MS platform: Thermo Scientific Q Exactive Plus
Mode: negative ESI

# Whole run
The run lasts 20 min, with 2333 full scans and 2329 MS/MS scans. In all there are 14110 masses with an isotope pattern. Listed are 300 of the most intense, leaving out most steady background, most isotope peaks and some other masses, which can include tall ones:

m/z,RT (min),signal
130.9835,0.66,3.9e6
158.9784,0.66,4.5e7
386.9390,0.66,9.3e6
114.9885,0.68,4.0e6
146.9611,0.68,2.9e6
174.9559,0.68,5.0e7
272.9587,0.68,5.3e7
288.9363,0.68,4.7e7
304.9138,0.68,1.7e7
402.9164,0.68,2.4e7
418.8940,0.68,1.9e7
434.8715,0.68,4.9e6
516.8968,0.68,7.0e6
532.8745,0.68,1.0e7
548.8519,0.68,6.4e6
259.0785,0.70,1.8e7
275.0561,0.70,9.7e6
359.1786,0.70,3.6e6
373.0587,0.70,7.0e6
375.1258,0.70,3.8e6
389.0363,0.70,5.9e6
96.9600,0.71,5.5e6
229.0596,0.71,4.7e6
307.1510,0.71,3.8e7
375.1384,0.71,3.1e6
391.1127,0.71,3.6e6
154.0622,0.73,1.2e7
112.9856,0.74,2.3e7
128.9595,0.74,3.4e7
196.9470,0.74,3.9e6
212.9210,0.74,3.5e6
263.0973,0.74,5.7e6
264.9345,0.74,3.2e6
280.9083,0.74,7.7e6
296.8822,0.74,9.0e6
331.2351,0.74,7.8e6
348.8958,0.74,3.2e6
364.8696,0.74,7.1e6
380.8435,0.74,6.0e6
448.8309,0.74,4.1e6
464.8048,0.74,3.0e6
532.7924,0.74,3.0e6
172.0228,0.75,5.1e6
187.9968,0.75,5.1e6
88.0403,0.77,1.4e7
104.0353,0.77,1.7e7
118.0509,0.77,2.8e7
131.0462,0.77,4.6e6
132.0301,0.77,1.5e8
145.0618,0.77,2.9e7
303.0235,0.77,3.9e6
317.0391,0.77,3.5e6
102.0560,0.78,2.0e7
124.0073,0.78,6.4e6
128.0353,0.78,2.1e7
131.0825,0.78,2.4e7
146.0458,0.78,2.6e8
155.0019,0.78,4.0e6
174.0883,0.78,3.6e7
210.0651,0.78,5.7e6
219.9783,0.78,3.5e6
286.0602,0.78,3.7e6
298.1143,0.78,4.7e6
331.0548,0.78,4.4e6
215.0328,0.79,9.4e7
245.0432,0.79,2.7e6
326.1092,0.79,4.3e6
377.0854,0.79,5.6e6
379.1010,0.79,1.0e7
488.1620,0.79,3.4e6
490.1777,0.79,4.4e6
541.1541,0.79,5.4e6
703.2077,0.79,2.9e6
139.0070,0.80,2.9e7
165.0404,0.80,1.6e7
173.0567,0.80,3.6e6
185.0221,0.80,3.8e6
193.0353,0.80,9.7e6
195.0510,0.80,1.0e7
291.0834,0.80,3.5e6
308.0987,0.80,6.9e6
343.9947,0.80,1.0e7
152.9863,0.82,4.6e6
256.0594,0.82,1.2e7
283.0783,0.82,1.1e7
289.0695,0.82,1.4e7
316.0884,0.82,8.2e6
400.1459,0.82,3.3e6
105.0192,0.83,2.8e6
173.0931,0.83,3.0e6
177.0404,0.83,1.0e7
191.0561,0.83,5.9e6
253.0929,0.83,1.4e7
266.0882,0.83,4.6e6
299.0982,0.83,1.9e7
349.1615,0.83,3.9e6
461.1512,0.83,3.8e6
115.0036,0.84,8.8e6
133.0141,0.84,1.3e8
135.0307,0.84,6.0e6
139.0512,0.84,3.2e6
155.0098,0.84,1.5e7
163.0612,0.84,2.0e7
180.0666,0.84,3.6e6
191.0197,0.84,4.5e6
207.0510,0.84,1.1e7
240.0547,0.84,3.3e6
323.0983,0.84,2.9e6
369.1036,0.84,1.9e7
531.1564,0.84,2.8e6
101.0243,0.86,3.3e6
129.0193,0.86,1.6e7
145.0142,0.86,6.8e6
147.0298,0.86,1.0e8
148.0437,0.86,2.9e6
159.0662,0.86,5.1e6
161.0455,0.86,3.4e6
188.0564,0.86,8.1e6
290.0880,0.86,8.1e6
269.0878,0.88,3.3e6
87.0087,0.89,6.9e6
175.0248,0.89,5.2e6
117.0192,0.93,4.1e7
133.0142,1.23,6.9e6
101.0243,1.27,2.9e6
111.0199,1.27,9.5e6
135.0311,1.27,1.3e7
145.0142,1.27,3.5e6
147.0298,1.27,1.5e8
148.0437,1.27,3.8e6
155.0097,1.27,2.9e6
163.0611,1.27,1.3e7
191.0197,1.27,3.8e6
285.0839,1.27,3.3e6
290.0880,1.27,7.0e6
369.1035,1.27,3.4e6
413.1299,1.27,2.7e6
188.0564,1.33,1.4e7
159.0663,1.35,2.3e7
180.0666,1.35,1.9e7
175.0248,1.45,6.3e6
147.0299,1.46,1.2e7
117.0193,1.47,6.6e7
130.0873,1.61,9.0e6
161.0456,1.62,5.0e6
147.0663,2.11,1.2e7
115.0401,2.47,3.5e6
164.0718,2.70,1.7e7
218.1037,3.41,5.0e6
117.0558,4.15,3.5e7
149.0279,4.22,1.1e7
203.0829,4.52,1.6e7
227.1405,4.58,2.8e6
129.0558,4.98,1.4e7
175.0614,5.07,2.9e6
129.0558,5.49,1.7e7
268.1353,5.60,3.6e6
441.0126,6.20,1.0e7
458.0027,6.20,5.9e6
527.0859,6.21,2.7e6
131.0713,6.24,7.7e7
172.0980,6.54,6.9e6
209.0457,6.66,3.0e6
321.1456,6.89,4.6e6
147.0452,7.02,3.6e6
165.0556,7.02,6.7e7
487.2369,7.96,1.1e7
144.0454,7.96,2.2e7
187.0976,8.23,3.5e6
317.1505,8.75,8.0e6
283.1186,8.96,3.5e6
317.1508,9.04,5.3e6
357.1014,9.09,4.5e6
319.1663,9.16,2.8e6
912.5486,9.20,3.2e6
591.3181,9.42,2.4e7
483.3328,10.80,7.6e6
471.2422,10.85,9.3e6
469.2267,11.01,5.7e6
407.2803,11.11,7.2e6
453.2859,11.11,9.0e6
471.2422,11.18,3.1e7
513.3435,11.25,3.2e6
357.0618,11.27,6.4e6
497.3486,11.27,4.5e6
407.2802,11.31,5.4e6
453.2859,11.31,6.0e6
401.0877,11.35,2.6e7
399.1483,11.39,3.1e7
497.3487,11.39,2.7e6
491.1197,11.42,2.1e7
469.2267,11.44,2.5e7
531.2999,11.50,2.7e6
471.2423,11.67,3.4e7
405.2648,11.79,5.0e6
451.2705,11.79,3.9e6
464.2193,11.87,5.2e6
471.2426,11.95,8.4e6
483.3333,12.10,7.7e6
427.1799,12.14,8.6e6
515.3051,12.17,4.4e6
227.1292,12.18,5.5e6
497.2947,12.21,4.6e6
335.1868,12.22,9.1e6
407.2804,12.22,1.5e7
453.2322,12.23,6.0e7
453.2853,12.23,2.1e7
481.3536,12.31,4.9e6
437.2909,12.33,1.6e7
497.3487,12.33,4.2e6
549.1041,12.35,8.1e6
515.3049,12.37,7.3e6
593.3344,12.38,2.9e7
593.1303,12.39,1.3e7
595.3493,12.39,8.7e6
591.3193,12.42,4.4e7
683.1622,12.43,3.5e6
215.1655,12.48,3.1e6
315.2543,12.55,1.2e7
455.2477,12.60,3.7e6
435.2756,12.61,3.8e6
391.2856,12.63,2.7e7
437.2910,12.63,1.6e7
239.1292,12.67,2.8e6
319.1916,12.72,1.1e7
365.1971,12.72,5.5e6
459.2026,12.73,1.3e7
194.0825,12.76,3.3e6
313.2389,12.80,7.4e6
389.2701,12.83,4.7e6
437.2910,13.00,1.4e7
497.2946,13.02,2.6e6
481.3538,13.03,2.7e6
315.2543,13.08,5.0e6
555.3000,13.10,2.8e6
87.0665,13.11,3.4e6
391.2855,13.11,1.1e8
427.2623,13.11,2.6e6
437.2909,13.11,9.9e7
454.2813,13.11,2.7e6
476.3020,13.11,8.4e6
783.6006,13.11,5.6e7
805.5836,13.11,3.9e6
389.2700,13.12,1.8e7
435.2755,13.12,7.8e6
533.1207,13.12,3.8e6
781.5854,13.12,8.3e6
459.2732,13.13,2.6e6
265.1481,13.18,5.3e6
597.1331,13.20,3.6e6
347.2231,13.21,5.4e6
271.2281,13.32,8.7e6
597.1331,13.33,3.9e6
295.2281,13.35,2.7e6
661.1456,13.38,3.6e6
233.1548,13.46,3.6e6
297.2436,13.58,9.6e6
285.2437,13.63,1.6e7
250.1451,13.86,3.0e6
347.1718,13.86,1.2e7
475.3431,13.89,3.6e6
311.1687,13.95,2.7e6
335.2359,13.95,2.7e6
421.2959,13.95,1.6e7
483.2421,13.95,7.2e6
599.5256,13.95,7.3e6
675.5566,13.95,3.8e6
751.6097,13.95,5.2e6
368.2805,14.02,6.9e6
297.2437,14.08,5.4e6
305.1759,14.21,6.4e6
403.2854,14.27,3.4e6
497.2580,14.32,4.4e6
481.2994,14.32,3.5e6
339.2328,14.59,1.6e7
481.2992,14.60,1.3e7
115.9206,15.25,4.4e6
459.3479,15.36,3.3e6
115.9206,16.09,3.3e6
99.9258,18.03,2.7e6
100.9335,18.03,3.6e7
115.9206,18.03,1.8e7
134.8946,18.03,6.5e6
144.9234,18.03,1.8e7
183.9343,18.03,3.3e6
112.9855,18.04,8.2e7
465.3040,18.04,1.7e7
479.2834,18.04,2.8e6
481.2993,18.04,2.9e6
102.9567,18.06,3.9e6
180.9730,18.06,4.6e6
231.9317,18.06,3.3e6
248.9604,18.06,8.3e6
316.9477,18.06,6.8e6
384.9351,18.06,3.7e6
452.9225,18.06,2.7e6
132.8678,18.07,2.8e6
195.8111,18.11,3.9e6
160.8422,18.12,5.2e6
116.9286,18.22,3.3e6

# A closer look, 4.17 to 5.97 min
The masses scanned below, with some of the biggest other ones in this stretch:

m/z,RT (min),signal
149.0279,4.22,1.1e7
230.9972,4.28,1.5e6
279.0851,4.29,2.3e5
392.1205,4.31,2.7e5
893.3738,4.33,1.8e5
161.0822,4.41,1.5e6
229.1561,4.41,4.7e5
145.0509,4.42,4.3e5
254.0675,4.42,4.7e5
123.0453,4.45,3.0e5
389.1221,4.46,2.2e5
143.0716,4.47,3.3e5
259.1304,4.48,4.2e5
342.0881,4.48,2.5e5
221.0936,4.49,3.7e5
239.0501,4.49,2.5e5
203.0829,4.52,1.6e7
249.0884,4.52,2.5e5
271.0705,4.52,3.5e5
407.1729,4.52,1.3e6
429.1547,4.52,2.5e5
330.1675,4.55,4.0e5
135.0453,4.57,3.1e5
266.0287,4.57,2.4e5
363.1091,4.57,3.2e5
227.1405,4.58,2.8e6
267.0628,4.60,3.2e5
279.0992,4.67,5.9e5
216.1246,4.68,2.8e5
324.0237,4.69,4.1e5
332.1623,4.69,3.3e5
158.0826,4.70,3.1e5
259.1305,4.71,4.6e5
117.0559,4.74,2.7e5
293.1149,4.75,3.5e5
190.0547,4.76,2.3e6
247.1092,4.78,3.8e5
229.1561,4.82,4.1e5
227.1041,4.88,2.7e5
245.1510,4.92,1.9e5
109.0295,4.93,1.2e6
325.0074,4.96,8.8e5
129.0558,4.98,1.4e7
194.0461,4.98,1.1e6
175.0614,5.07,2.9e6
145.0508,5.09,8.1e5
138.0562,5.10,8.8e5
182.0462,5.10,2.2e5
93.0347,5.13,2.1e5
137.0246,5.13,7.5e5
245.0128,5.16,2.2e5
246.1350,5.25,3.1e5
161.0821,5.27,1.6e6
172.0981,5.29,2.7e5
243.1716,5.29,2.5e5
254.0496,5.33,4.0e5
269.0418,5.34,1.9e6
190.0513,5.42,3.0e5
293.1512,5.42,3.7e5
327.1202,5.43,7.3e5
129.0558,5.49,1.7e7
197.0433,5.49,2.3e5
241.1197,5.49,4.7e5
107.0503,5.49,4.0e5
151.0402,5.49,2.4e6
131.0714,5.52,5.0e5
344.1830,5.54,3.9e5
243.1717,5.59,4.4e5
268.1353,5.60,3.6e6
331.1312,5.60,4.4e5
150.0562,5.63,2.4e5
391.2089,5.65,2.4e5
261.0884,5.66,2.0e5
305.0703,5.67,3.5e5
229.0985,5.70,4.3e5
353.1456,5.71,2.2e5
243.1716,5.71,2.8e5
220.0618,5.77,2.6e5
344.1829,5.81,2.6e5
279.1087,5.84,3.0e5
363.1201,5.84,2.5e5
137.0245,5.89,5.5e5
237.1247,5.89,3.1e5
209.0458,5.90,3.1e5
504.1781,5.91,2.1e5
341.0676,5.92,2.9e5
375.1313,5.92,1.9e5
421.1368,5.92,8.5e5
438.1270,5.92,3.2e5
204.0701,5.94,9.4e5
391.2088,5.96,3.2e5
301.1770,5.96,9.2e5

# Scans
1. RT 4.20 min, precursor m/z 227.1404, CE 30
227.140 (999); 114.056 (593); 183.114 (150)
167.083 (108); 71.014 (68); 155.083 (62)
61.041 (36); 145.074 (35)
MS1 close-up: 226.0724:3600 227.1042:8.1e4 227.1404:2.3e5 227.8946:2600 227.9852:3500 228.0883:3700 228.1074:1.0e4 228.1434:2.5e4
Likely formula C11H20N2O3 ([M-H]-, ion C11H19N2O3-). (p = 0.94). Likely class: Carboxylic acids and derivatives.
Ranked candidates for C11H20N2O3 [M-H]-:
- Leucylproline, CC(C)CC(N)C(=O)N1CCCC1C(=O)O (0.14)
- H-Ile-Pro-OH, CCC(C)C(N)C(=O)N1CCCC1C(=O)O (0.14)
- other (0.72)
Fragment ions:
- 227.140 precursor
- 183.114 C9H15N2O2- (loss of C2H4O)
- 167.083 C8H11N2O2- (loss of C3H8O)
- 155.083 C7H11N2O2- (loss of C4H8O)
- 114.056 C5H8NO2- (loss of C6H11NO)
- 71.014 C3H3O2- (loss of C8H16N2O)

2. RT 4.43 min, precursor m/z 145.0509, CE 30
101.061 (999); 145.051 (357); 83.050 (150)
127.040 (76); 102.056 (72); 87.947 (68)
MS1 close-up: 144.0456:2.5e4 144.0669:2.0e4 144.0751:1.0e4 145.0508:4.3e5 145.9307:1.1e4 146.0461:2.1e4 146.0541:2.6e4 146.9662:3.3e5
The ion is C6H9O4-. (p = 1.00). Likely class: Fatty Acyls.
Fragment ions:
- 145.051 precursor
- 127.040 C6H7O3- (loss of H2O)
- 101.061 C5H9O2- (loss of CO2)
- 83.050 C5H7O- (loss of CH2O3)

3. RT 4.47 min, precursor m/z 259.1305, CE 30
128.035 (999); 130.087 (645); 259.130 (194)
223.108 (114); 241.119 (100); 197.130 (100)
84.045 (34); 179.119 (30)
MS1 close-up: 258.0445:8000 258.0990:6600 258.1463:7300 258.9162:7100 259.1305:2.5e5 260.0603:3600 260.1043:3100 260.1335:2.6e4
The ion is C11H19N2O5-. (p = 1.00). Likely class: Carboxylic acids and derivatives.
Fragment ions:
- 259.130 precursor
- 241.119 C11H17N2O4- (loss of H2O)
- 223.108 C11H15N2O3- (loss of 2 H2O)
- 197.130 C10H17N2O2- (loss of CH2O3)
- 130.087 C6H12NO2- (loss of C5H7NO3)
- 128.035 C5H6NO3- (loss of C6H13NO2)

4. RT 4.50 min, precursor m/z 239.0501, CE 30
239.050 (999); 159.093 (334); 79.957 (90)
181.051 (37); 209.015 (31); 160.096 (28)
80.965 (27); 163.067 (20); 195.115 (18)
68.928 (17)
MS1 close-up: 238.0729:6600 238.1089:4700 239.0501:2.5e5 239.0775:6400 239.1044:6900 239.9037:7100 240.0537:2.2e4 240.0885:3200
Tentative formulas, best first: C10H11N2O3S-, score 0.63. Top candidate: [M-H]- of C10H12N2O3S. Assuming C10H11N2O3S-: assigned ions: 159.093 C10H11N2-, 80.965 HO3S-. Neutral losses: SO3 to 159.093.

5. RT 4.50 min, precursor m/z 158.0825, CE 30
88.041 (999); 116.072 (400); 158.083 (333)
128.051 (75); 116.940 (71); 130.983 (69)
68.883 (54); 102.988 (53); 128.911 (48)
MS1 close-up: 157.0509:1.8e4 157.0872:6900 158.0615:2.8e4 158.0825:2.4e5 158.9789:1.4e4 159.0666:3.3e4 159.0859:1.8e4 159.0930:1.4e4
Likely formula C7H13NO3 ([M-H]-, ion C7H12NO3-). (p = 0.91).
Fragment ions:
- 158.083 precursor
- 116.072 C5H10NO2- (loss of C2H2O)
- 88.041 C3H6NO2- (loss of C4H6O)

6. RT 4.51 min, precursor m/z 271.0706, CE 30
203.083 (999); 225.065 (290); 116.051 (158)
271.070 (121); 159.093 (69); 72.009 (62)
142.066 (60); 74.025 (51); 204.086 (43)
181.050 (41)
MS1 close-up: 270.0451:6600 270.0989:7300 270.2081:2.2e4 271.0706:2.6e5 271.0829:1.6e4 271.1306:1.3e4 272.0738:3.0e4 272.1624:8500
The ion is C12H12N2NaO4-. This ion alone may not settle the call. (p = 0.92).
Fragment ions:
- 271.070 precursor
- 225.065 C11H10N2NaO2- (loss of CH2O2)
- 203.083 C11H11N2O2- (loss of CHNaO2)
- 181.050 C9H9O4- (loss of C3H3N2Na)
- 159.093 C10H11N2- (loss of C2HNaO4)
- 142.066 C10H8N- (loss of C2H4NNaO4)
- 116.051 C8H6N- (loss of C4H6NNaO4)
- 74.025 C2H4NO2- (loss of C10H8NNaO2)
- 72.009 C2H2NO2- (loss of C10H10NNaO2)

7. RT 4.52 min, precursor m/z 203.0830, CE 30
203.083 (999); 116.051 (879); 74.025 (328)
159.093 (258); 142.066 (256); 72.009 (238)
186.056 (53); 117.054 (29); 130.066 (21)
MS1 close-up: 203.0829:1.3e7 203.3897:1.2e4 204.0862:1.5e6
[M-H]-, C11H12N2O2, NC(Cc1c[nH]c2ccccc12)C(=O)O, Tryptophan [level 2]. Belongs to Organoheterocyclic compounds / Indoles and derivatives.
Fragment ions:
- 203.083 precursor
- 186.056 C11H8NO2- (loss of NH3)
- 159.093 C10H11N2- (loss of CO2)
- 142.066 C10H8N- (loss of CH3NO2)
- 130.066 C9H8N- (loss of C2H3NO2)
- 116.051 C8H6N- (loss of C3H5NO2)
- 74.025 C2H4NO2- glycinate
- 72.009 C2H2NO2- (loss of C9H9N)

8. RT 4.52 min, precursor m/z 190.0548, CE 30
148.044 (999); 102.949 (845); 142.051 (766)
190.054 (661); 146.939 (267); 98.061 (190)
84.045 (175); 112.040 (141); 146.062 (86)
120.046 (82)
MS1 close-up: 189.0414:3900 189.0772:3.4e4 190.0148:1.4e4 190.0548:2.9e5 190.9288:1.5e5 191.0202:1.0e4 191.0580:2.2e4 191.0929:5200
Putatively N-acetyl-dl-methionine (C7H13NO3S, [M-H]-): C(CCSC)(NC(C)=O)C(=O)O.
Fragment ions:
- 190.054 precursor
- 148.044 C5H10NO2S- (loss of C2H2O)
- 142.051 C6H8NO3- (loss of CH4S)
- 112.040 C5H6NO2- (loss of C2H6OS)
- 98.061 C5H8NO- (loss of C2H4O2S)
- 84.045 C4H6NO- (loss of C3H6O2S)

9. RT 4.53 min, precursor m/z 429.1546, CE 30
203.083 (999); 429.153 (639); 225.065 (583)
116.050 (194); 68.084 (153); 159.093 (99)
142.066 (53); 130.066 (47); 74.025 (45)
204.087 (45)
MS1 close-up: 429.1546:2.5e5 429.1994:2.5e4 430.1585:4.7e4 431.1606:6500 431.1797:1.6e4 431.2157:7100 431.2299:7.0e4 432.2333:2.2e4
Comes out with scan 7, and together they fit one molecule, C11H12N2O2, as [M-H]- there and [2M+Na-2H]- here. The ion is then C22H22N4NaO4-.
Fragment ions:
- 429.153 precursor
- 225.065 C11H10N2NaO2-
- 203.083 C11H11N2O2-
- 159.093 C10H11N2-
- 142.066 C10H8N-
- 130.066 C9H8N-
- 116.050 C8H6N-
- 74.025 C2H4NO2-

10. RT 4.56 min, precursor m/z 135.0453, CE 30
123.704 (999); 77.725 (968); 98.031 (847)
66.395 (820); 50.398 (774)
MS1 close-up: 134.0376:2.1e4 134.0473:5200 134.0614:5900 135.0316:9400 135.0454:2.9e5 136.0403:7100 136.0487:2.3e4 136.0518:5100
The ion is C8H7O2-. This scan alone may not settle the call. Some main peaks are unassigned, so the spectrum may be mixed.

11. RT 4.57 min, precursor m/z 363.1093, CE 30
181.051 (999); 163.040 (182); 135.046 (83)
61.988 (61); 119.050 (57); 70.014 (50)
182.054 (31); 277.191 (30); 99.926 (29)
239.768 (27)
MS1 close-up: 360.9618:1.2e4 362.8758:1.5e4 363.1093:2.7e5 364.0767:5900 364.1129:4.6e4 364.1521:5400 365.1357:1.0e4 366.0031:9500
The ion is C18H19O8-. (p = 1.00). Likely class: Phenylpropanoic acids.
Fragment ions:
- 181.051 C9H9O4- (loss of C9H10O4)
- 163.040 C9H7O3-
- 135.046 C8H7O2-
- 119.050 C8H7O-

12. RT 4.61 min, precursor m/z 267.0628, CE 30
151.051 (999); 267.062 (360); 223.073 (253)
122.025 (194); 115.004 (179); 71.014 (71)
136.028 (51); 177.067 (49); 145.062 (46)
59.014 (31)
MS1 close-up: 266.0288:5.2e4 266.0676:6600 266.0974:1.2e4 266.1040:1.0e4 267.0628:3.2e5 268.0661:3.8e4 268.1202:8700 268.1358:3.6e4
Likely formula C11H12N2O6 ([M-H]-, ion C11H11N2O6-). (p = 0.99). Likely class: Carboxylic acids and derivatives.
Fragment ions:
- 267.062 precursor
- 223.073 C10H11N2O4- (loss of CO2)
- 177.067 C9H9N2O2- (loss of C2H2O4)
- 151.051 C7H7N2O2- (loss of C4H4O4)
- 122.025 C6H4NO2- (loss of C5H7NO4)
- 115.004 C4H3O4- (loss of C7H8N2O2)
- 71.014 C3H3O2- (loss of C8H8N2O4)

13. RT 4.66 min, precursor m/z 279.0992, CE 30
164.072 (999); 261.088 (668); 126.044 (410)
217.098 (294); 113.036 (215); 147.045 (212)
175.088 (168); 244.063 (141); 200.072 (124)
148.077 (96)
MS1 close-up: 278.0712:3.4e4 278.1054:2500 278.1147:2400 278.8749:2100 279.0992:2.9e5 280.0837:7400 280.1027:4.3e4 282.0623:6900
Neutral formula C13H16N2O5 ([M-H]-); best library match Asp-Phe, SMILES NC(CC(=O)O)C(=O)NC(Cc1ccccc1)C(=O)O.
Fragment ions:
- 261.088 C13H13N2O4- (loss of H2O)
- 217.098 C12H13N2O2- (loss of CH2O3)
- 200.072 C12H10NO2- (loss of CH5NO3)
- 175.088 C10H11N2O- (loss of C3H4O4)
- 164.072 C9H10NO2- (loss of C4H5NO3)
- 148.077 C9H10NO- (loss of C4H5NO4)
- 147.045 C9H7O2- (loss of C4H8N2O3)
- 126.044 C5H6N2O2-•
- 113.036 C4H5N2O2- (loss of C9H10O3)

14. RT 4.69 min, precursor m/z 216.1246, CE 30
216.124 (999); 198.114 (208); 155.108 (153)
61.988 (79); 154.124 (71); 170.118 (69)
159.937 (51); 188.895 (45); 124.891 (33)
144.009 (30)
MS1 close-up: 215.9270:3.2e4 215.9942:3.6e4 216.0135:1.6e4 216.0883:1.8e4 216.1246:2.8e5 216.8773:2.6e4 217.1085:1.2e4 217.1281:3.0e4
The ion is C10H18NO4-. (p = 1.00). Likely class: Carboxylic acids and derivatives.
Fragment ions:
- 216.124 precursor
- 198.114 C10H16NO3- (loss of H2O)
- 170.118 C9H16NO2- (loss of CH2O2)
- 155.108 C9H15O2- (loss of CH3NO2)
- 154.124 C9H16NO- (loss of CH2O3)

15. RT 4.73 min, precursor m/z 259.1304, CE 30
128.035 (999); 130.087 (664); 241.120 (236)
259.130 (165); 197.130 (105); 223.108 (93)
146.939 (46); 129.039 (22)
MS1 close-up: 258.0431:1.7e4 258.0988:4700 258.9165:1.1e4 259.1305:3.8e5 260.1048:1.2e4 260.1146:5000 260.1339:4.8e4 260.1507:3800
The ion is C11H19N2O5-. (p = 1.00). Likely class: Carboxylic acids and derivatives.
Fragment ions:
- 259.130 precursor
- 241.120 C11H17N2O4- (loss of H2O)
- 223.108 C11H15N2O3- (loss of 2 H2O)
- 130.087 C6H12NO2- (loss of C5H7NO3)
- 128.035 C5H6NO3- (loss of C6H13NO2)

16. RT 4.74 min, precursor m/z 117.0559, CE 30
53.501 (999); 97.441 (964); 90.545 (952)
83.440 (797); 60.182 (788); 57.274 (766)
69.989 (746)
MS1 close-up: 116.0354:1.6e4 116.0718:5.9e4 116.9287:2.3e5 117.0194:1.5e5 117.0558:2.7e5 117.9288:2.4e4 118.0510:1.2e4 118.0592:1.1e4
Ion formula probably C5H9O3-. May be an in-source fragment. Some main peaks are unassigned, so the spectrum may be mixed. The spectrum may be mixed.

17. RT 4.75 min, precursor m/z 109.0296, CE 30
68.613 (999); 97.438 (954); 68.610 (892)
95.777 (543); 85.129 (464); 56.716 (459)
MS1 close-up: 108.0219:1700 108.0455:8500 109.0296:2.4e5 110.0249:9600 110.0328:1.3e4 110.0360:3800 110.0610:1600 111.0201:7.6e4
The ion is C6H5O2-. May be an in-source fragment. Some main peaks are unassigned, so the spectrum may be mixed.

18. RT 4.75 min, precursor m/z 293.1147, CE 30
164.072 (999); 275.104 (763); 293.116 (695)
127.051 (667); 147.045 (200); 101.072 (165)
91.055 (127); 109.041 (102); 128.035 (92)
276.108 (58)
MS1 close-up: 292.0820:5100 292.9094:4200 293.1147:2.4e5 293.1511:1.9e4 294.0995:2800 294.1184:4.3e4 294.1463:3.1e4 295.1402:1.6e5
The ion is C14H17N2O5-. (p = 1.00). Likely class: Carboxylic acids and derivatives.
Fragment ions:
- 293.116 precursor
- 275.104 C14H15N2O4- (loss of H2O)
- 164.072 C9H10NO2- (loss of C5H7NO3)
- 147.045 C9H7O2- (loss of C5H10N2O3)
- 128.035 C5H6NO3- (loss of C9H11NO2)
- 127.051 C5H7N2O2- (loss of C9H10O3)
- 109.041 C5H5N2O- (loss of C9H12O4)
- 101.072 C4H9N2O- (loss of C10H8O4)
- 91.055 C7H7-

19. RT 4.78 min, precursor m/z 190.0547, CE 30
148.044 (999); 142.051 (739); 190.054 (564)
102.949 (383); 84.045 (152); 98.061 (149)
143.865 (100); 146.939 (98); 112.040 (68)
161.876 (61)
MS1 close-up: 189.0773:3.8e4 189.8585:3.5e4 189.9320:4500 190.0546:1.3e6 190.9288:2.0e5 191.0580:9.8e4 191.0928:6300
Level 2: N-acetyl-dl-methionine | C7H13NO3S | [M-H]- | CSCCC(NC(C)=O)C(=O)O Isomers are not excluded.
Fragment ions:
- 190.054 precursor
- 148.044 C5H10NO2S- (loss of C2H2O)
- 142.051 C6H8NO3- (loss of CH4S)
- 112.040 C5H6NO2- (loss of C2H6OS)
- 98.061 C5H8NO- (loss of C2H4O2S)
- 84.045 C4H6NO- (loss of C3H6O2S)

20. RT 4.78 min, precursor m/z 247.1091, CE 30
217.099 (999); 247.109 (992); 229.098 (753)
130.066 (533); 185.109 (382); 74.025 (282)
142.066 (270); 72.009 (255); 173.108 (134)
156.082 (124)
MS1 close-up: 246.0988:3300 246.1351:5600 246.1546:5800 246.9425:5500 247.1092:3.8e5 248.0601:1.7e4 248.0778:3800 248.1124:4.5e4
Likely formula C13H16N2O3 ([M-H]-, ion C13H15N2O3-). (p = 0.99).
Ranked candidates for C13H16N2O3 [M-H]-:
- 2-amino-3-[2-(2-hydroxyethyl)-1H-indol-3-yl]propanoic acid, NC(Cc1c(CCO)[nH]c2ccccc12)C(=O)O (0.34)
- NC(CC12OCCC1Nc1ccccc12)C(=O)O (0.09)
- NC(CC12CCOC1Nc1ccccc12)C(=O)O (0.06)
- NC(CC12COCC1Nc1ccccc12)C(=O)O (0.04)
- other (0.47)
Fragment ions:
- 247.109 precursor
- 229.098 C13H13N2O2- (loss of H2O)
- 217.099 C12H13N2O2- (loss of CH2O)
- 185.109 C12H13N2- (loss of CH2O3)
- 173.108 C11H13N2- (loss of C2H2O3)
- 156.082 C11H10N- (loss of C2H5NO3)
- 142.066 C10H8N- (loss of C3H7NO3)
- 130.066 C9H8N- (loss of C4H7NO3)
- 74.025 C2H4NO2- (loss of C11H11NO)
- 72.009 C2H2NO2- (loss of C11H13NO)

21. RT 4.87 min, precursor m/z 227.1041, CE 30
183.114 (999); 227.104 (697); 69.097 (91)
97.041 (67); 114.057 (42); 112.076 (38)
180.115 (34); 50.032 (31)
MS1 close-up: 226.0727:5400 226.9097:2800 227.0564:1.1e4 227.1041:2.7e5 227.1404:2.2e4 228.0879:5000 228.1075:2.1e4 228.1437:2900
Likely formula C10H16N2O4 ([M-H]-, ion C10H15N2O4-). (p = 0.95). Likely class: Carboxylic acids and derivatives.
Ranked candidates for C10H16N2O4 [M-H]-:
- CC(C)CC1NC(=O)C(CC(=O)O)NC1=O (0.14)
- 2-(5-butan-2-yl-3,6-dioxopiperazin-2-yl)acetic acid, CCC(C)C1NC(=O)C(CC(=O)O)NC1=O (in silico) (0.08)
- other (0.78)
Fragment ions:
- 227.104 precursor
- 183.114 C9H15N2O2- (loss of CO2)
- 114.057 C5H8NO2- (loss of C5H7NO2)
- 97.041 C4H5N2O- (loss of C6H10O3)

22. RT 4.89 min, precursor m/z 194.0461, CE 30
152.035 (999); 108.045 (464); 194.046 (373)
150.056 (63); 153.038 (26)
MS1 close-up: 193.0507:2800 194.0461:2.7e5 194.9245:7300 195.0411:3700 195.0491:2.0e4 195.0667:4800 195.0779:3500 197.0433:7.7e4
Likely formula C9H9NO4 ([M-H]-, ion C9H8NO4-). (p = 0.99). Likely class: Benzene and substituted derivatives.
Ranked candidates for C9H9NO4 [M-H]-:
- 4-acetamido-3-hydroxybenzoic acid, CC(=O)Nc1ccc(C(=O)O)cc1O (0.10)
- 3-Acetamido-4-hydroxybenzoic acid, CC(=O)Nc1cc(C(=O)O)ccc1O (0.04)
- other (0.86)
Fragment ions:
- 194.046 precursor
- 152.035 C7H6NO3- (loss of C2H2O)
- 150.056 C8H8NO2- (loss of CO2)
- 108.045 C6H6NO- (loss of C3H2O3)

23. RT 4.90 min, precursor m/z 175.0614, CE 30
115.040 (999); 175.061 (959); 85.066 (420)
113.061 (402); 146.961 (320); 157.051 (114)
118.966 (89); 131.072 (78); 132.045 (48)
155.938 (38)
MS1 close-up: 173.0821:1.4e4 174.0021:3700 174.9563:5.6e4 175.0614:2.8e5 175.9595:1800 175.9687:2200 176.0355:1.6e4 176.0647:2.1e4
Putatively 2-Isopropylmalic acid (C7H12O5, [M-H]-): OC(=O)C(O)(CC(=O)O)C(C)C.
Fragment ions:
- 175.061 precursor
- 157.051 C7H9O4- (loss of H2O)
- 131.072 C6H11O3- (loss of CO2)
- 115.040 C5H7O3- (loss of C2H4O2)
- 113.061 C6H9O2- (loss of CH2O3)
- 85.066 C5H9O- (loss of C2H2O4)

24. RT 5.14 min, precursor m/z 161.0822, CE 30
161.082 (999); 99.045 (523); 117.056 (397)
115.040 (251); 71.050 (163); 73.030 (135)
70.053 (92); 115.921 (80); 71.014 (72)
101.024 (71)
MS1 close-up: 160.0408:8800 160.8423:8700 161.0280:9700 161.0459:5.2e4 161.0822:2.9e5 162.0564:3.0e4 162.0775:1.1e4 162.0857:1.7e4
The ion is C7H13O4-. (p = 1.00).
Fragment ions:
- 161.082 precursor
- 117.056 C5H9O3- (loss of C2H4O)
- 115.040 C5H7O3- (loss of C2H6O)
- 101.024 C4H5O3- (loss of C3H8O)
- 99.045 C5H7O2- (loss of C2H6O2)
- 73.030 C3H5O2- (loss of C4H8O2)
- 71.050 C4H7O- (loss of C3H6O3)
- 71.014 C3H3O2- (loss of C4H10O2)

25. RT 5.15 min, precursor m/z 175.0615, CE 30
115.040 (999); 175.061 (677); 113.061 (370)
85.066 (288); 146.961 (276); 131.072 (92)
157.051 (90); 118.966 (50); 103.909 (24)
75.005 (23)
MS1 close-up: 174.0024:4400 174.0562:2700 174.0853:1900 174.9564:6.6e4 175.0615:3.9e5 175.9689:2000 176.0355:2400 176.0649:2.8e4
[M-H]- of 2-Isopropylmalic acid (C7H12O5); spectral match. C(C(=O)O)C(O)(C(=O)O)C(C)C Isomers are not excluded.
Fragment ions:
- 175.061 precursor
- 157.051 C7H9O4- (loss of H2O)
- 131.072 C6H11O3- (loss of CO2)
- 115.040 C5H7O3- (loss of C2H4O2)
- 113.061 C6H9O2- (loss of CH2O3)
- 85.066 C5H9O- (loss of C2H2O4)

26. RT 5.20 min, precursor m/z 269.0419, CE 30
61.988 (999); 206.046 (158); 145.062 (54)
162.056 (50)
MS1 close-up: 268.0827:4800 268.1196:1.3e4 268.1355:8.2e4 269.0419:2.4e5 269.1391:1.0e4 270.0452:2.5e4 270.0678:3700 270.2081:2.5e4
The ion is C10H9N2O7-. (p = 0.98).
Fragment ions:
- 162.056 C9H8NO2- (loss of CHNO5)

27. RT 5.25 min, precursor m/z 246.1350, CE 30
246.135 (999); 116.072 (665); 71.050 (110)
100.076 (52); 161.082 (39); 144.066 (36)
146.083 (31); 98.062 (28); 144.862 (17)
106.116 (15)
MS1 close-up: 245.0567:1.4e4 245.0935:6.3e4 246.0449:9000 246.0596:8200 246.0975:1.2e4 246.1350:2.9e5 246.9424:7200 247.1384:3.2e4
Likely formula C11H21NO5 ([M-H]-, ion C11H20NO5-). (p = 0.99). Likely class: Fatty Acyls.
Ranked candidates for C11H21NO5 [M-H]-:
- 5-[(2,4-dihydroxy-3,3-dimethylbutanoyl)amino]pentanoic acid, CC(C)(CO)C(O)C(=O)NCCCCC(=O)O (in silico) (0.21)
- other (0.79)
Fragment ions:
- 246.135 precursor
- 161.082 C7H13O4- (loss of C4H7NO)
- 146.083 C6H12NO3- (loss of C5H8O2)
- 144.066 C6H10NO3- (loss of C5H10O2)
- 116.072 C5H10NO2- (loss of C6H10O3)
- 100.076 C5H10NO- (loss of C6H10O4)
- 98.062 C5H8NO- (loss of C6H12O4)
- 71.050 C4H7O- (loss of C7H13NO4)

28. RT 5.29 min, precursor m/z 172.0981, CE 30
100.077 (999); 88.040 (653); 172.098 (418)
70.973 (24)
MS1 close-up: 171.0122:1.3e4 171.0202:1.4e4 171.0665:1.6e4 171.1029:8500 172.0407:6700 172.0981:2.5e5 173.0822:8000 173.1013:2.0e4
Likely formula C8H15NO3 ([M-H]-, ion C8H14NO3-). (p = 0.95).
Ranked candidates for C8H15NO3 [M-H]-:
- isovalerylalanine, CC(C)CC(=O)NC(C)C(=O)O (0.12)
- other (0.88)
Fragment ions:
- 172.098 precursor
- 100.077 C5H10NO- (loss of C3H4O2)
- 88.040 C3H6NO2- (loss of C5H8O)

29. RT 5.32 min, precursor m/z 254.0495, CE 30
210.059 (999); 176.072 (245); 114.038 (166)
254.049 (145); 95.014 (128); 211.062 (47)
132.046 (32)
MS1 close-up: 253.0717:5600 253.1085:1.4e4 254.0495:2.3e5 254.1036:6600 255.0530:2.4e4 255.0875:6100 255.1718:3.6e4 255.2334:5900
Likely formula C11H13NO4S ([M-H]-, ion C11H12NO4S-). (p = 0.99).
Ranked candidates for C11H13NO4S [M-H]-:
- 4-(furan-2-carbonylamino)thiane-4-carboxylic acid, O=C(NC1(C(=O)O)CCSCC1)c1ccco1 (0.10)
- CC1(C)SC(c2ccc(C=O)o2)NC1C(=O)O (in silico) (0.04)
- other (0.86)
Fragment ions:
- 254.049 precursor
- 210.059 C10H12NO2S- (loss of CO2)
- 176.072 C10H10NO2- (loss of CH2O2S)
- 114.038 C5H8NS- (loss of C6H4O4)
- 95.014 C5H3O2- (loss of C6H9NO2S)

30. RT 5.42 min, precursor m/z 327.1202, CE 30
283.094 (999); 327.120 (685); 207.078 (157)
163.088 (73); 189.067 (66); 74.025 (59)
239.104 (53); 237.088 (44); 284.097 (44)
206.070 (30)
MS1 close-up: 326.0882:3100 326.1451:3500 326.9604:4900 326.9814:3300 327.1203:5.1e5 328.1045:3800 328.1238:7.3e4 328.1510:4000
Likely formula C14H20N2O7 ([M-H]-, ion C14H19N2O7-). (p = 0.99). Likely class: Carboxylic acids and derivatives.
Ranked candidates for C14H20N2O7 [M-H]-:
- COC1=C(NC(C(=O)O)C(C)O)CC(CO)=CC1=NCC(=O)O (0.23)
- other (0.77)
Fragment ions:
- 327.120 precursor
- 283.094 C12H15N2O6- (loss of C2H4O)
- 239.104 C11H15N2O4- (loss of C3H4O3)
- 237.088 C11H13N2O4- (loss of C3H6O3)
- 207.078 C10H11N2O3- (loss of C4H8O4)
- 189.067 C10H9N2O2- (loss of C4H10O5)
- 163.088 C9H11N2O- (loss of C5H8O6)
- 74.025 C2H4NO2-

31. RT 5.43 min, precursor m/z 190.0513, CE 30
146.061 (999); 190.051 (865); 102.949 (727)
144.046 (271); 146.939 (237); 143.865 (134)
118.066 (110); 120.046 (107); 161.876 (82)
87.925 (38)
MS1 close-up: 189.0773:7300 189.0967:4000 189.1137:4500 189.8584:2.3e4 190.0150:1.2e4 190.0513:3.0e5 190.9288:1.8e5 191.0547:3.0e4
The ion is C10H8NO3-. (p = 1.00). Likely class: Indoles and derivatives.
Fragment ions:
- 190.051 precursor
- 146.061 C9H8NO- (loss of CO2)
- 144.046 C9H6NO- (loss of CH2O2)
- 120.046 C7H6NO- (loss of C3H2O2)
- 118.066 C8H8N- (loss of C2O3)

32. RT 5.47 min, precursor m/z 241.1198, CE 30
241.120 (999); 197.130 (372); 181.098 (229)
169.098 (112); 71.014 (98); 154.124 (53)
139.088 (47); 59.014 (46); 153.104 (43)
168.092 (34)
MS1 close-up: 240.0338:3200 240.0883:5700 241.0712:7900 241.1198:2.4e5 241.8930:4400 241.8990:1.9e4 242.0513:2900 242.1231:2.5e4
The ion is C11H17N2O4-. (p = 1.00).
Fragment ions:
- 241.120 precursor
- 197.130 C10H17N2O2- (loss of CO2)
- 181.098 C9H13N2O2- (loss of C2H4O2)
- 169.098 C8H13N2O2- (loss of C3H4O2)
- 154.124 C9H16NO- (loss of C2HNO3)
- 153.104 C8H13N2O- (loss of C3H4O3)
- 139.088 C7H11N2O- (loss of C4H6O3)
- 71.014 C3H3O2- (loss of C8H14N2O2)
- 59.014 C2H3O2- (loss of C9H14N2O2)

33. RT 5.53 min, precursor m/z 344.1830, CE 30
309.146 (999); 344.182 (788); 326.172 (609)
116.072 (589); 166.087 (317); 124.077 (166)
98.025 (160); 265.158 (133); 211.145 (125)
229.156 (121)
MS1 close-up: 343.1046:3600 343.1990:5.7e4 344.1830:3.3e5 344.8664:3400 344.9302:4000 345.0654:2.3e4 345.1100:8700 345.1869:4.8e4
Likely formula C15H27N3O6 ([M-H]-, ion C15H26N3O6-). (p = 0.98).
Ranked candidates for C15H27N3O6 [M-H]-:
- Asp-Leu-Val, CC(C)CC(NC(=O)C(N)CC(=O)O)C(=O)NC(C(=O)O)C(C)C (0.08)
- Asp-Val-Ile, CCC(C)C(NC(=O)C(NC(=O)C(N)CC(=O)O)C(C)C)C(=O)O (0.07)
- Asp-Val-Leu, CC(C)CC(NC(=O)C(NC(=O)C(N)CC(=O)O)C(C)C)C(=O)O (0.06)
- Asp-Ile-Val, CCC(C)C(NC(=O)C(N)CC(=O)O)C(=O)NC(C(=O)O)C(C)C (0.04)
- other (0.75)
Fragment ions:
- 344.182 precursor
- 326.172 C15H24N3O5- (loss of H2O)
- 309.146 C15H21N2O5- (loss of H2O + NH3)
- 229.156 C11H21N2O3- (loss of C4H5NO3)
- 211.145 C11H19N2O2- (loss of C4H7NO4)
- 166.087 C9H12NO2- (loss of C6H14N2O4)
- 124.077 C7H10NO-
- 116.072 C5H10NO2-
- 98.025 C4H4NO2-

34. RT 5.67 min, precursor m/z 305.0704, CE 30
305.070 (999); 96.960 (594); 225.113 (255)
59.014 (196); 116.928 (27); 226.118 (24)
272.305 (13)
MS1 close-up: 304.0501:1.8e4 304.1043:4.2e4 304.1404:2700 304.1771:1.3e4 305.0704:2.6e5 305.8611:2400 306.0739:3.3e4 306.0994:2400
Likely formula C12H18O7S ([M-H]-, ion C12H17O7S-). (p = 1.00).
Fragment ions:
- 305.070 precursor
- 225.113 C12H17O4- (loss of SO3)
- 96.960 HO4S-
- 59.014 C2H3O2-

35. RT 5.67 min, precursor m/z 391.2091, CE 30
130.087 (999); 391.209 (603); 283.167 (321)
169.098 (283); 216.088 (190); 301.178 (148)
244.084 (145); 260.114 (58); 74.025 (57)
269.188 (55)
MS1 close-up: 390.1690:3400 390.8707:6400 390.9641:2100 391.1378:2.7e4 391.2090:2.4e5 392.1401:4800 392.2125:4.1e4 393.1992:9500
Likely formula C17H32N2O8 ([M-H]-, ion C17H31N2O8-). (p = 0.98). Likely class: Carboxylic acids and derivatives.
Ranked candidates for C17H32N2O8 [M-H]-:
- CC(C)CC(NC(=O)C(NC1(CO)OC(CO)C(O)C1O)C(C)C)C(=O)O (0.07)
- CCC(C)C(NC1(CO)OCC(O)C(O)C1O)C(=O)NC(C(=O)O)C(C)C (0.04)
- other (0.89)
Fragment ions:
- 391.209 precursor
- 301.178 C14H25N2O5- (loss of C3H6O3)
- 283.167 C14H23N2O4- (loss of C3H8O4)
- 269.188 C14H25N2O3- (loss of C3H6O5)
- 260.114 C11H18NO6- (loss of C6H13NO2)
- 216.088 C9H14NO5- (loss of C8H17NO3)
- 169.098 C8H13N2O2-
- 130.087 C6H12NO2-
- 74.025 C2H4NO2-

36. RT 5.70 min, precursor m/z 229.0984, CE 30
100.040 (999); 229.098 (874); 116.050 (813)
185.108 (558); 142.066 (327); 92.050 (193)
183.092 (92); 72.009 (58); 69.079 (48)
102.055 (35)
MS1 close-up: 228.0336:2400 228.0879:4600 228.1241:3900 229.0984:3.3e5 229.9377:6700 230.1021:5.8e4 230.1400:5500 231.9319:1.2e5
[M-H]-, C13H14N2O2, CC1NC(C(=O)O)Cc2c1[nH]c1ccccc21, Tetrahydroharman-3-carboxylic acid [level 2] Isomers are not excluded. Belongs to Alkaloids and derivatives > Harmala alkaloids.
Fragment ions:
- 229.098 precursor
- 185.108 C12H13N2- (loss of CO2)
- 183.092 C12H11N2- (loss of CH2O2)
- 142.066 C10H8N- (loss of C3H5NO2)
- 116.050 C8H6N- (loss of C5H7NO2)
- 100.040 C4H6NO2- (loss of C9H7N)
- 92.050 C6H6N- (loss of C7H7NO2)
- 72.009 C2H2NO2- (loss of C11H11N)

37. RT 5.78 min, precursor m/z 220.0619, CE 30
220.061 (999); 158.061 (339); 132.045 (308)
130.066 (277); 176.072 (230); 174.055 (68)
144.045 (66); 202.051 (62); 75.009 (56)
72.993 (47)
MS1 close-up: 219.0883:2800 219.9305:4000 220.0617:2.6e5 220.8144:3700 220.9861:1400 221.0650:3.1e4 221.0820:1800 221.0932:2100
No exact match. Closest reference: Indolelactic acid, O=C(O)C(O)Cc1c[nH]c2ccccc12 ([M-H]- 204.0666), shifted by +15.9949 (+O). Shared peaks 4, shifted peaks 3. So [M-H]- of C11H11NO4. The scaffold is a hypothesis.
Fragment ions:
- 220.061 precursor
- 202.051 C11H8NO3- (loss of H2O)
- 174.055 C10H8NO2- (loss of CH2O2)
- 158.061 C10H8NO- (loss of CH2O3)
- 144.045 C9H6NO- (loss of C2H4O3)
- 132.045 C8H6NO- (loss of C3H4O3)
- 130.066 C9H8N- (loss of C2H2O4)
- 75.009 C2H3O3- (loss of C9H7NO)
- 72.993 C2HO3- (loss of C9H9NO)

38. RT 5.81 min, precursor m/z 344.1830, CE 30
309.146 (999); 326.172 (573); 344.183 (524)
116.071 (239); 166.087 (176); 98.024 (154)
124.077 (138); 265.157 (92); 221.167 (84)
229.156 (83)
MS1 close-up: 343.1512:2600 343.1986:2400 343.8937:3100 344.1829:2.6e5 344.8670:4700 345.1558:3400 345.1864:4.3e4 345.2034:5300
Likely formula C15H27N3O6 ([M-H]-, ion C15H26N3O6-). (p = 0.99). Likely class: Polypeptides.
Ranked candidates for C15H27N3O6 [M-H]-:
- Asp-Leu-Val, CC(C)CC(NC(=O)C(N)CC(=O)O)C(=O)NC(C(=O)O)C(C)C (0.08)
- Asp-Val-Ile, CCC(C)C(NC(=O)C(NC(=O)C(N)CC(=O)O)C(C)C)C(=O)O (0.07)
- Asp-Val-Leu, CC(C)CC(NC(=O)C(NC(=O)C(N)CC(=O)O)C(C)C)C(=O)O (0.06)
- Asp-Ile-Val, CCC(C)C(NC(=O)C(N)CC(=O)O)C(=O)NC(C(=O)O)C(C)C (0.04)
- other (0.75)
Fragment ions:
- 344.183 precursor
- 326.172 C15H24N3O5- (loss of H2O)
- 309.146 C15H21N2O5- (loss of H2O + NH3)
- 229.156 C11H21N2O3- (loss of C4H5NO3)
- 221.167 C13H21N2O- (loss of C2H5NO5)
- 166.087 C9H12NO2- (loss of C6H14N2O4)
- 124.077 C7H10NO-
- 116.071 C5H10NO2-
- 98.024 C4H4NO2-

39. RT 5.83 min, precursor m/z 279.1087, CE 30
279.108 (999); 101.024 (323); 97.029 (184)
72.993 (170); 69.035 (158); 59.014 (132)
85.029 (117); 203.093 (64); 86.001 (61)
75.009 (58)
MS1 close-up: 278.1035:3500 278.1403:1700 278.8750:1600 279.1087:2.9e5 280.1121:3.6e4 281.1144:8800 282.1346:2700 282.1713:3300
The ion is C11H19O8-. (p = 0.99).
Fragment ions:
- 279.108 precursor
- 203.093 C9H15O5- (loss of C2H4O3)
- 101.024 C4H5O3- (loss of C7H14O5)
- 97.029 C5H5O2- (loss of C6H14O6)
- 85.029 C4H5O2- (loss of C7H14O6)
- 75.009 C2H3O3-
- 72.993 C2HO3-
- 69.035 C4H5O-
- 59.014 C2H3O2-

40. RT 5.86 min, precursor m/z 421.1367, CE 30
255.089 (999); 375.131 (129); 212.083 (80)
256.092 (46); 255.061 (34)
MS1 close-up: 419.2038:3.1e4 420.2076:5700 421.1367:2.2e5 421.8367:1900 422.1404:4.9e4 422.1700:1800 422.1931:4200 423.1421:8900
The ion is C18H21N4O8-. (p = 1.00). Likely class: Pteridines and derivatives.
Fragment ions:
- 375.131 C17H19N4O6- (loss of CH2O2)
- 255.089 C13H11N4O2- (loss of C5H10O6)
- 212.083 C12H10N3O-

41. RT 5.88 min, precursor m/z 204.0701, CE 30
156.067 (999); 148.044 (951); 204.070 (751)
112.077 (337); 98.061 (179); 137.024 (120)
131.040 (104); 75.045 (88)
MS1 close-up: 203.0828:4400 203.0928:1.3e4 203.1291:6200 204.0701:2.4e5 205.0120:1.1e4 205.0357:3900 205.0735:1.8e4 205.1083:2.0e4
The ion is C8H14NO3S-. (p = 1.00). Likely class: Carboxylic acids and derivatives.
Fragment ions:
- 204.070 precursor
- 156.067 C7H10NO3- (loss of CH4S)
- 148.044 C5H10NO2S- (loss of C3H4O)
- 112.077 C6H10NO- (loss of C2H4O2S)
- 98.061 C5H8NO- (loss of C3H6O2S)
- 75.045 C3H7O2- (loss of C5H7NOS)

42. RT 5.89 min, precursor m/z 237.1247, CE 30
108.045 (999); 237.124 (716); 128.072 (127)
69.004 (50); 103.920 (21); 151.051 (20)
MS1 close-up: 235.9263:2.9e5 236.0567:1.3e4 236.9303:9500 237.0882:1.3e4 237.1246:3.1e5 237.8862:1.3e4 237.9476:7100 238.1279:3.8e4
Ion formula probably C12H17N2O3-. (p = 0.90).
Fragment ions:
- 237.124 precursor
- 128.072 C6H10NO2- (loss of C6H7NO)
- 108.045 C6H6NO- (loss of C6H11NO2)

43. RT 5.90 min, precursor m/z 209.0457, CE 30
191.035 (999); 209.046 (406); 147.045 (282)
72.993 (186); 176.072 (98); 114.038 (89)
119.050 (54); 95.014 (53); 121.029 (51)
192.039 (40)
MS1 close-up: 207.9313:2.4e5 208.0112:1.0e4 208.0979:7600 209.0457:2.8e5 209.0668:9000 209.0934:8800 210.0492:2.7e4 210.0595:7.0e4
The ion is C10H9O5-. (p = 1.00).
Fragment ions:
- 209.046 precursor
- 191.035 C10H7O4- (loss of H2O)
- 147.045 C9H7O2- (loss of CH2O3)
- 121.029 C7H5O2- (loss of C3H4O3)
- 119.050 C8H7O- (loss of C2H2O4)
- 95.014 C5H3O2- (loss of C5H6O3)
- 72.993 C2HO3- (loss of C8H8O2)

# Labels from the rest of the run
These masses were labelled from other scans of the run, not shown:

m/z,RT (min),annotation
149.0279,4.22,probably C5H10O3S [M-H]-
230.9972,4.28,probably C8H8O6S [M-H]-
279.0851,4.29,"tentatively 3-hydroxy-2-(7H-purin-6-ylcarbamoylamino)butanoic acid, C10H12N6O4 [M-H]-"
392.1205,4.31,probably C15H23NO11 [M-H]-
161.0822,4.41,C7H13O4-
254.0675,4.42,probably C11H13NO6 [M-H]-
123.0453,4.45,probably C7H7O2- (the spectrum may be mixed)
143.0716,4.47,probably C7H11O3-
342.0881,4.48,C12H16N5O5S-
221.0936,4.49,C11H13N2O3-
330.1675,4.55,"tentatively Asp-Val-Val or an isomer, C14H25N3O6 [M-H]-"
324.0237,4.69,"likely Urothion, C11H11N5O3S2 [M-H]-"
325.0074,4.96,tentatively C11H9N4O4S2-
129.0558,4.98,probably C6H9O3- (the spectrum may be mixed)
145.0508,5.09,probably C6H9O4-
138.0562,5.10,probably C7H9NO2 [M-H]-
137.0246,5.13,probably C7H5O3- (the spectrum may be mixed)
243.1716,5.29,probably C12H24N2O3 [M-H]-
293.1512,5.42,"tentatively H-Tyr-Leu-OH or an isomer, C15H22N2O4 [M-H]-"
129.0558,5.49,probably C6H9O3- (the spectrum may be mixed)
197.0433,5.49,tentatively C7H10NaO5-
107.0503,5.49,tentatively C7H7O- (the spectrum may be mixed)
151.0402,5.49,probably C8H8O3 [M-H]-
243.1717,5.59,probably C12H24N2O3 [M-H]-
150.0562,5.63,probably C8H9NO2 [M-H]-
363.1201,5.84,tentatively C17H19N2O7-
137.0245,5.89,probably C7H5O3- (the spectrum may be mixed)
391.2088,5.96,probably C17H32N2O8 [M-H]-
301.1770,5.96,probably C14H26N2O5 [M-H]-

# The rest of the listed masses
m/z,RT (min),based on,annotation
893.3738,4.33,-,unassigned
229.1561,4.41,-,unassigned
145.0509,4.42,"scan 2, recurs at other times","C6H9O4- (perhaps background, or a peak's tail)"
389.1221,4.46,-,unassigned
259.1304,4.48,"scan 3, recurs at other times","C11H19N2O5- (perhaps background, or a peak's tail)"
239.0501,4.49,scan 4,unassigned
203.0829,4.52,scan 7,"putatively Tryptophan, C11H12N2O2 [M-H]-"
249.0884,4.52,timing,probably [M+HCOO]- of the molecule that gives 203.0829 (putatively Tryptophan)
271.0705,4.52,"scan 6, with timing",probably [M-H+HCOONa]- of the molecule that gives 203.0829 (putatively Tryptophan)
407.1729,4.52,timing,probably [2M-H]- of the molecule that gives 203.0829 (putatively Tryptophan)
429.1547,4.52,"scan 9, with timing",probably [2M+Na-2H]- of the molecule that gives 203.0829 (putatively Tryptophan)
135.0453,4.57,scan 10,probably C8H7O2- (the spectrum may be mixed)
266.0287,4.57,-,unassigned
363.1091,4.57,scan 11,C18H19O8-
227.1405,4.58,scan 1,probably C11H20N2O3 [M-H]-
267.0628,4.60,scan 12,probably C11H12N2O6 [M-H]-
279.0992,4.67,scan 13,"putatively Asp-Phe, C13H16N2O5 [M-H]-"
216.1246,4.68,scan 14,C10H18NO4-
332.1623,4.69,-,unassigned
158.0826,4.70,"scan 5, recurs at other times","probably C7H13NO3 [M-H]- (perhaps background, or a peak's tail)"
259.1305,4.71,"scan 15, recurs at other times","C11H19N2O5- (perhaps background, or a peak's tail)"
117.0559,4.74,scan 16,tentatively C5H9O3- (the spectrum may be mixed)
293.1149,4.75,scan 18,C14H17N2O5-
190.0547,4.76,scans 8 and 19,"putatively N-acetyl-dl-methionine, C7H13NO3S [M-H]-"
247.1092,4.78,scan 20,probably C13H16N2O3 [M-H]-
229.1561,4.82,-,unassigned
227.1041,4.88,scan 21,probably C10H16N2O4 [M-H]-
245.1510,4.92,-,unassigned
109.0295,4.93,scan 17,probably C6H5O2- (the spectrum may be mixed)
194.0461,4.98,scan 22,probably C9H9NO4 [M-H]-
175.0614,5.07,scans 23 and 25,"putatively 2-Isopropylmalic acid, C7H12O5 [M-H]-"
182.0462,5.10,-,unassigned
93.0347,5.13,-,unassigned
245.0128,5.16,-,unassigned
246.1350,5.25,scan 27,probably C11H21NO5 [M-H]-
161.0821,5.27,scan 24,C7H13O4-
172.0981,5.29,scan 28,probably C8H15NO3 [M-H]-
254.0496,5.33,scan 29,probably C11H13NO4S [M-H]-
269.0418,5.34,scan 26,C10H9N2O7-
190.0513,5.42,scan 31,C10H8NO3-
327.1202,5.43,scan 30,probably C14H20N2O7 [M-H]-
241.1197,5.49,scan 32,C11H17N2O4-
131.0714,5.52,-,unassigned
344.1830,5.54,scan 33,probably C15H27N3O6 [M-H]-
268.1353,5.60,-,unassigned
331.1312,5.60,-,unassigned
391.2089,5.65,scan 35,probably C17H32N2O8 [M-H]-
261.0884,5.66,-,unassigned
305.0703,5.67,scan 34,probably C12H18O7S [M-H]-
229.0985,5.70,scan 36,"putatively Tetrahydroharman-3-carboxylic acid, C13H14N2O2 [M-H]-"
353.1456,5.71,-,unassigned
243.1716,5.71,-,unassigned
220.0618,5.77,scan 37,probably C11H11NO4 [M-H]-
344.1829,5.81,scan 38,probably C15H27N3O6 [M-H]-
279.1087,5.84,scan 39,C11H19O8-
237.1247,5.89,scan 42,tentatively C12H17N2O3-
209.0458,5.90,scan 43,C10H9O5-
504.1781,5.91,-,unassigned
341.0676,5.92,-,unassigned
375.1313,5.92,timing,probably [M-H]- of the molecule that gives 421.1368 (C17H20N4O6)
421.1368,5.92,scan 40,"C18H21N4O8-, which with 375.1313 and 438.1270 fits [M+HCOO]- of C17H20N4O6"
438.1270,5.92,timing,probably [M+NO3]- of the molecule that gives 421.1368 (C17H20N4O6)
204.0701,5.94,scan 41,C8H14NO3S-

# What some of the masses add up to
- At 4.52 min, 5 masses probably come from one molecule, putatively Tryptophan (C11H12N2O2): 203.0829 [M-H]-, 249.0884 [M+HCOO]-, 271.0705 [M-H+HCOONa]-, 407.1729 [2M-H]- and 429.1547 [2M+Na-2H]-.
- At 5.92 min, 3 masses probably come from one molecule, C17H20N4O6: 421.1368 [M+HCOO]-, 375.1313 [M-H]- and 438.1270 [M+NO3]-.